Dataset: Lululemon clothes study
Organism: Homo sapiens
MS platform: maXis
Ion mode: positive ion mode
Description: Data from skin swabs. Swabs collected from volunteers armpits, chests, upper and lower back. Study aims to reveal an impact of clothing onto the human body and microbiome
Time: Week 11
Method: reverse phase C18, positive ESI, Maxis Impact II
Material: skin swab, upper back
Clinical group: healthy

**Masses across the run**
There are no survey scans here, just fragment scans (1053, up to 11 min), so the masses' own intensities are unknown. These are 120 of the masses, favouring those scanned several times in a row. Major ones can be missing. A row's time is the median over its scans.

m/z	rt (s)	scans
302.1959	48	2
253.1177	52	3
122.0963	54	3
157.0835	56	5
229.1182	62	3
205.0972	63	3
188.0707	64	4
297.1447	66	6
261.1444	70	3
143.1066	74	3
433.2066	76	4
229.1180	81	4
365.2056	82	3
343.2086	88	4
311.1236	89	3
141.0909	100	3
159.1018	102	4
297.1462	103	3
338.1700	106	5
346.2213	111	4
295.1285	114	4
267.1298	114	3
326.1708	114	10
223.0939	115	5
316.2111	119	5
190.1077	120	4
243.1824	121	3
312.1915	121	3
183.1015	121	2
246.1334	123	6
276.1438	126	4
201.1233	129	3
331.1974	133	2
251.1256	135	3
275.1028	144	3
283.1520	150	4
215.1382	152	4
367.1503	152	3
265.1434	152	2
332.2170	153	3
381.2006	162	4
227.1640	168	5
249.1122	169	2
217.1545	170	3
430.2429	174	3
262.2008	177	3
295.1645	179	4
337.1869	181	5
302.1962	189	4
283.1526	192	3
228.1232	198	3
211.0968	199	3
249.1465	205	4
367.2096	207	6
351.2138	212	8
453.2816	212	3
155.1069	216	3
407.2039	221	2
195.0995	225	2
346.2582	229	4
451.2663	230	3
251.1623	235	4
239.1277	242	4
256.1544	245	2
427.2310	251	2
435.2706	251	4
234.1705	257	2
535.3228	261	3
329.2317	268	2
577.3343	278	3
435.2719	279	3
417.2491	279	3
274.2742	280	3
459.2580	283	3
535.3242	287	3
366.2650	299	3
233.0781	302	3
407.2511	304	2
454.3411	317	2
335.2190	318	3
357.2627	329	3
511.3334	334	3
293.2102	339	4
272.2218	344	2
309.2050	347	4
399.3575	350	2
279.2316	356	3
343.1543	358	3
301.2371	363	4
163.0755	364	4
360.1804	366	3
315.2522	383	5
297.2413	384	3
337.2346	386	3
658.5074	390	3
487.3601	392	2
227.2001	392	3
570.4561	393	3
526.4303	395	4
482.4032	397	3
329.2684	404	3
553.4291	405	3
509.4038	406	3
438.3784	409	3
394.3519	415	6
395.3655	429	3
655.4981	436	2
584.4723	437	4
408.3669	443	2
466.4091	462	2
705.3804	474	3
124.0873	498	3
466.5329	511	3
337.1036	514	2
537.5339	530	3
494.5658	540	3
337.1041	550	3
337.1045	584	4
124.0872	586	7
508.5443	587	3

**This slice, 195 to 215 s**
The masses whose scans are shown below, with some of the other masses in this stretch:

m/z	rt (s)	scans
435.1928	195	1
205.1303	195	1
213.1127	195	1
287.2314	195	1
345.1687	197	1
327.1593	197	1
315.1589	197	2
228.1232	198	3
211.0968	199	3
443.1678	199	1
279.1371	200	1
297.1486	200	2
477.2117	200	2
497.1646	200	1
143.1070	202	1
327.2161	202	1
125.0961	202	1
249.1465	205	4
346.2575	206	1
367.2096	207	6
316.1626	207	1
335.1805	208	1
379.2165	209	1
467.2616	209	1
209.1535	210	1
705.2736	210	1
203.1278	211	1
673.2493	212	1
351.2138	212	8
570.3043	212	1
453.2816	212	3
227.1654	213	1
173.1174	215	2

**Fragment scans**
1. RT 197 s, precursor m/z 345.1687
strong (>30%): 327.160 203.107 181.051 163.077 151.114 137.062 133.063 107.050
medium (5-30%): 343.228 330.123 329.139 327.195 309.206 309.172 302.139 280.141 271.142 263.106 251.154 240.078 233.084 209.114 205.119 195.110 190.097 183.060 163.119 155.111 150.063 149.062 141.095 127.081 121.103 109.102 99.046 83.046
C20H25O5+; most likely C20H24O5 as [M+H]+. No structure assigned. Some main peaks are unassigned, so the spectrum may be mixed.

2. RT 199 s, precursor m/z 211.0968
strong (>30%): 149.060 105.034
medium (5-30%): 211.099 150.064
[M+H]+ of C11H14O4, probably 2-(2-Hydroxyethoxy)ethyl benzoate, O=C(OCCOCCO)c1ccccc1. Class: Benzene and substituted derivatives.
Ranked candidates for C11H14O4 [M+H]+: 74% 2-(2-Hydroxyethoxy)ethyl benzoate, O=C(OCCOCCO)c1ccccc1; 26% something else
Assigned peaks: 105.034 = C7H5O+ benzoyl; 149.060 = C9H9O2+ loss of C2H6O2

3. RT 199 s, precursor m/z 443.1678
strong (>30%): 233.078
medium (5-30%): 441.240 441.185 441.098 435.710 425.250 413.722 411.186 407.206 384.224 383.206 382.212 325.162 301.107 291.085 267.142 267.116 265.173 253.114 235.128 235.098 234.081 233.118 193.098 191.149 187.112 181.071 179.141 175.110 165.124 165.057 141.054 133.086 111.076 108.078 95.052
Appears at about the same time as scan 2, and the two masses fit one molecule, C11H14O4, as [M+H]+ there and [2M+Na]+ here. The ion is then C22H28NaO8+.

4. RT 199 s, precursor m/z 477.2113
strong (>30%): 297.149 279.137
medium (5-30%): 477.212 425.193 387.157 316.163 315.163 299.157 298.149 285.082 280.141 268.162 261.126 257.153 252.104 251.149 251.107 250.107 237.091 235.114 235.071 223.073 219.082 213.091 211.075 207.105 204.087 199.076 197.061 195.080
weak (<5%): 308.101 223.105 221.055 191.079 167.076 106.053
C25H33O9+; most likely C25H32O9 as [M+H]+. No structure assigned.
Assigned peaks: 195.080 = C14H11O+; 197.061 = C13H9O2+; 199.076 = C13H11O2+; 211.075 = C14H11O2+; 213.091 = C14H13O2+; 219.082 = C16H11O+; 223.073 = C15H11O2+; 235.114 = C17H15O+; 237.091 = C16H13O2+; 251.107 = C17H15O2+; 251.149 = C11H23O6+; 257.153 = C17H21O2+; 261.126 = C19H17O+; 279.137 = C19H19O2+; 297.149 = C19H21O3+; 387.157 = C25H23O4+; 477.212 = C25H33O9+ (precursor)

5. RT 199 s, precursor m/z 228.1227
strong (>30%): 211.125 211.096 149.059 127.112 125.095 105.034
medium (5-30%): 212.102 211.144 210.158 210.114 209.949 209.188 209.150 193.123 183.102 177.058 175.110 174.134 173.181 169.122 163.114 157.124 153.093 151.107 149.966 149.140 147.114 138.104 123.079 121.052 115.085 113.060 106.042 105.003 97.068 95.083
Comes out with scan 2, and together they fit one molecule, C11H14O4, as [M+H]+ there and [M+NH4]+ here. The ion is then C11H18NO4+.
Assigned peaks: 105.034 = C7H5O+; 113.060 = C6H9O2+; 125.095 = C8H13O+; 127.112 = C8H15O+; 149.059 = C9H9O2+; 153.093 = C9H13O2+ loss of C2H5NO2; 157.124 = C9H17O2+ loss of C2HNO2; 169.122 = C10H17O2+ loss of CHNO2; 183.102 = C10H15O3+ loss of CH3NO; 210.114 = C11H16NO3+ loss of H2O; 211.096 = C11H15O4+ loss of NH3

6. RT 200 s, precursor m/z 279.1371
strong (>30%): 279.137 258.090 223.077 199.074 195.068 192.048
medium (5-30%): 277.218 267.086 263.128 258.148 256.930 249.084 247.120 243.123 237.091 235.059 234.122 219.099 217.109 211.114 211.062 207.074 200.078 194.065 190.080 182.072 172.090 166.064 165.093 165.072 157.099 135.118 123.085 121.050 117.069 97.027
Ion formula probably C19H19O2+. Another ion of the same compound would help confirm this. Some main peaks are unassigned, so the spectrum may be mixed.

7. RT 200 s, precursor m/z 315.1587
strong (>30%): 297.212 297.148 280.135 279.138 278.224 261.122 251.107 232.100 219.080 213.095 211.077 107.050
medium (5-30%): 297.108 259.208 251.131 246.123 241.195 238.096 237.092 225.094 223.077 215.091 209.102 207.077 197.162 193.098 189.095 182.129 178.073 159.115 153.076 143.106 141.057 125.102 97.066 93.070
Ion formula C19H23O4+; adduct and structure open. Some main peaks are unassigned, so the spectrum may be mixed.

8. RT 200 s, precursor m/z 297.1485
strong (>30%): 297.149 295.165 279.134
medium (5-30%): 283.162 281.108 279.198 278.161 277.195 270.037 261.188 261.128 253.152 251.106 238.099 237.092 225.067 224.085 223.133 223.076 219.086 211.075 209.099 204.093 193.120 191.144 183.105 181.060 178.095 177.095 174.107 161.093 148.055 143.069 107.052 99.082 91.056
Ion formula probably C19H21O3+.

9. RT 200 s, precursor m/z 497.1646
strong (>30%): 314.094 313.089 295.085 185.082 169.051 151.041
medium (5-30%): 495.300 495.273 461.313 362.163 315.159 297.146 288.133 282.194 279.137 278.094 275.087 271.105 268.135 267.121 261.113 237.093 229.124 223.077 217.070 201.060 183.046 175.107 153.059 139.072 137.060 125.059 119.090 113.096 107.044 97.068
Ion formula probably C23H29O12+.
Ranked candidates for C23H28O12 [M+H]+: 11% COc1cc(C(=O)OCC2OC(Oc3cc(OC)c(OC)c(OC)c3)C(O)C(O)C2O)ccc1O; 89% something else
Assigned peaks: 113.096 = C7H13O+; 125.059 = C7H9O2+; 137.060 = C8H9O2+; 151.041 = C8H7O3+; 169.051 = C8H9O4+; 183.046 = C12H7O2+; 185.082 = C9H13O4+; 201.060 = C5H13O8+; 217.070 = C9H13O6+; 223.077 = C15H11O2+; 229.124 = C15H17O2+; 237.093 = C16H13O2+; 261.113 = C15H17O4+; 267.121 = C14H19O5+; 271.105 = C9H19O9+; 279.137 = C19H19O2+; 295.085 = C14H15O7+; 297.146 = C19H21O3+; 313.089 = C14H17O8+; 315.159 = C19H23O4+

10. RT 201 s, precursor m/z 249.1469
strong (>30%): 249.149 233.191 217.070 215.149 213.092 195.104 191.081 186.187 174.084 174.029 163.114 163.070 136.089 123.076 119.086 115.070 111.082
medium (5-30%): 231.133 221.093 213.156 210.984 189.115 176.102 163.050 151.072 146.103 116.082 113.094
Ion formula probably C13H22NaO3+. Another ion of the same compound would help confirm this. Some main peaks are unassigned, so the spectrum may be mixed.

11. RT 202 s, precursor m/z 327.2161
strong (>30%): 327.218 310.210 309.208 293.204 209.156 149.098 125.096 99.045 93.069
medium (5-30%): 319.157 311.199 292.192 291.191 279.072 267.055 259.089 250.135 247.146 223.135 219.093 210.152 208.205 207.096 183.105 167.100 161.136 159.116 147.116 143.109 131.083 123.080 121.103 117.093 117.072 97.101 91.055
Ion formula probably C18H31O5+. This scan alone may not settle the call.

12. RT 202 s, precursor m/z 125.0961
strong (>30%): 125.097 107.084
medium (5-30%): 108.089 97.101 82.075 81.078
C8H13O+; most likely C8H12O as [M+H]+. No structure assigned.
Ranked candidates for C8H12O [M+H]+: 14% 2,3-Dimethyl-2-cyclohexen-1-one, CC1=C(C)C(=O)CCC1; 9% 3,5,5-trimethyl-2-cyclopenten-1-one, CC1=CC(=O)C(C)(C)C1; 3% 3,4,4-Trimethyl-2-cyclopenten-1-one, CC1=CC(=O)CC1(C)C; 74% something else
Assigned peaks: 97.101 = C7H13+ loss of CO; 107.084 = C8H11+ loss of H2O; 125.097 = C8H13O+ (precursor)

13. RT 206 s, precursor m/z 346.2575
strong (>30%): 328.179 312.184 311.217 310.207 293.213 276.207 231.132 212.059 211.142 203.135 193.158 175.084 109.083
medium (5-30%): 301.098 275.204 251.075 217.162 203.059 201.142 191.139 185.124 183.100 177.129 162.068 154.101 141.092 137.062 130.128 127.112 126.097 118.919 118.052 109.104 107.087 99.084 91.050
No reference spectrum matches. No formula scored well. By mass alone: 107.087 C8H11+.

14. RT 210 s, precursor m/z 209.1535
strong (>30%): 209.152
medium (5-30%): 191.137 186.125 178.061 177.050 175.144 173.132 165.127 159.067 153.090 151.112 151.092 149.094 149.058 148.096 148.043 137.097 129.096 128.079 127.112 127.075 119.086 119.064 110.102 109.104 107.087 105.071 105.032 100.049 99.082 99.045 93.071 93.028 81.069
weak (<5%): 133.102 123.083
Ion formula probably C13H21O2+.

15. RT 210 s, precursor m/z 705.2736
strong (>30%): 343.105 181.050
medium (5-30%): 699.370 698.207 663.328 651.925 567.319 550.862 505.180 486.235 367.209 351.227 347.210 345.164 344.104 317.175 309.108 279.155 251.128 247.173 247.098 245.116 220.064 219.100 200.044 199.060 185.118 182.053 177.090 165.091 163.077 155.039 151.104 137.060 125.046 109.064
C35H45O15+; most likely C35H44O15 as [M+H]+. No structure assigned. Class: Lignan glycosides. This scan alone may not settle the call.
Ranked candidates for C35H44O15 [M+H]+: 14% COc1cc(CC(CO)C(CO)Cc2ccc(OC3OC(COC(=O)c4cc(OC)c(O)c(OC)c4)C(O)C(O)C3O)c(OC)c2)ccc1O (in silico); 86% something else
Assigned peaks: 109.064 = C7H9O+; 125.046 = C3H9O5+; 137.060 = C8H9O2+; 163.077 = C10H11O2+; 165.091 = C10H13O2+; 177.090 = C11H13O2+; 181.050 = C9H9O4+; 185.118 = C10H17O3+; 199.060 = C9H11O5+; 219.100 = C13H15O3+; 245.116 = C15H17O3+; 247.098 = C14H15O4+; 251.128 = C14H19O4+; 317.175 = C19H25O4+; 343.105 = C15H19O9+; 345.164 = C27H21+; 347.210 = C17H31O7+

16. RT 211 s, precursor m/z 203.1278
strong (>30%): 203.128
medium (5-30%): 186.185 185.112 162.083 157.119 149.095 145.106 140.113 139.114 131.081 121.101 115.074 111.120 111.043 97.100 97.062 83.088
C10H19O4+; most likely C10H18O4 as [M+H]+. No structure assigned.

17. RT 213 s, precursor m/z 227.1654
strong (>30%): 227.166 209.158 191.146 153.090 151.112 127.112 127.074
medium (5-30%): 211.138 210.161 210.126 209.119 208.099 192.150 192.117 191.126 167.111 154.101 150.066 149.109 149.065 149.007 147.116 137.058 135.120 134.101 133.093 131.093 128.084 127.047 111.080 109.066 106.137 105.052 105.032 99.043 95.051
Ion formula probably C13H23O3+. This scan alone may not settle the call.

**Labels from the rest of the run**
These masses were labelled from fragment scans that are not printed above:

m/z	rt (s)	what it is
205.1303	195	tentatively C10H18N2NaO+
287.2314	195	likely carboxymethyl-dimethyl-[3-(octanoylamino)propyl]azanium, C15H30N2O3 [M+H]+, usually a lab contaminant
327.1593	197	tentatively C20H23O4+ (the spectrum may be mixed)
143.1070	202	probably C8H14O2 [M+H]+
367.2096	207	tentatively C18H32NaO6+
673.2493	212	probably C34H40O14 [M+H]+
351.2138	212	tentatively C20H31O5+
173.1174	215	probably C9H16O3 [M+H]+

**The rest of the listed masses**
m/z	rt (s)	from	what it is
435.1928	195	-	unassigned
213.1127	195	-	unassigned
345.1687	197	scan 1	probably C20H24O5 [M+H]+ (the spectrum may be mixed)
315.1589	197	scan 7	probably C19H23O4+ (the spectrum may be mixed)
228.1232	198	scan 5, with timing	probably [M+NH4]+ of the molecule that gives 211.0968 (likely 2-(2-Hydroxyethoxy)ethyl benzoate), usually a lab contaminant
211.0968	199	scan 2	likely 2-(2-Hydroxyethoxy)ethyl benzoate, C11H14O4 [M+H]+, usually a lab contaminant
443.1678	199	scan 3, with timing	probably [2M+Na]+ of the molecule that gives 211.0968 (likely 2-(2-Hydroxyethoxy)ethyl benzoate), usually a lab contaminant
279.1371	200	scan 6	tentatively C19H19O2+ (the spectrum may be mixed)
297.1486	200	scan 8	tentatively C19H21O3+
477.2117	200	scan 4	probably C25H32O9 [M+H]+
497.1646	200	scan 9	tentatively C23H29O12+
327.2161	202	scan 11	tentatively C18H31O5+
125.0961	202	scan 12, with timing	probably [M+H-H2O]+ of the molecule that gives 143.1070 (C8H14O2)
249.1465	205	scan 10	tentatively C13H22NaO3+ (the spectrum may be mixed)
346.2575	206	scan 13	unassigned
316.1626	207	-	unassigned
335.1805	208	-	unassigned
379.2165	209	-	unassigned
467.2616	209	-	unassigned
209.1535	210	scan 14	tentatively C13H21O2+
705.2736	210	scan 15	probably C35H44O15 [M+H]+
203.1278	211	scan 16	probably C10H18O4 [M+H]+
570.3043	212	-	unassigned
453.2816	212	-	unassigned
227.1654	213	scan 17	tentatively C13H23O3+

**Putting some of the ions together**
- At 199 s, 3 masses probably come from one molecule, likely 2-(2-Hydroxyethoxy)ethyl benzoate (C11H14O4), usually a lab contaminant: 211.0968 [M+H]+, 228.1232 [M+NH4]+ and 443.1678 [2M+Na]+.
- At 202 s, 2 masses probably come from one molecule, C8H14O2: 143.1070 [M+H]+ and 125.0961 [M+H-H2O]+.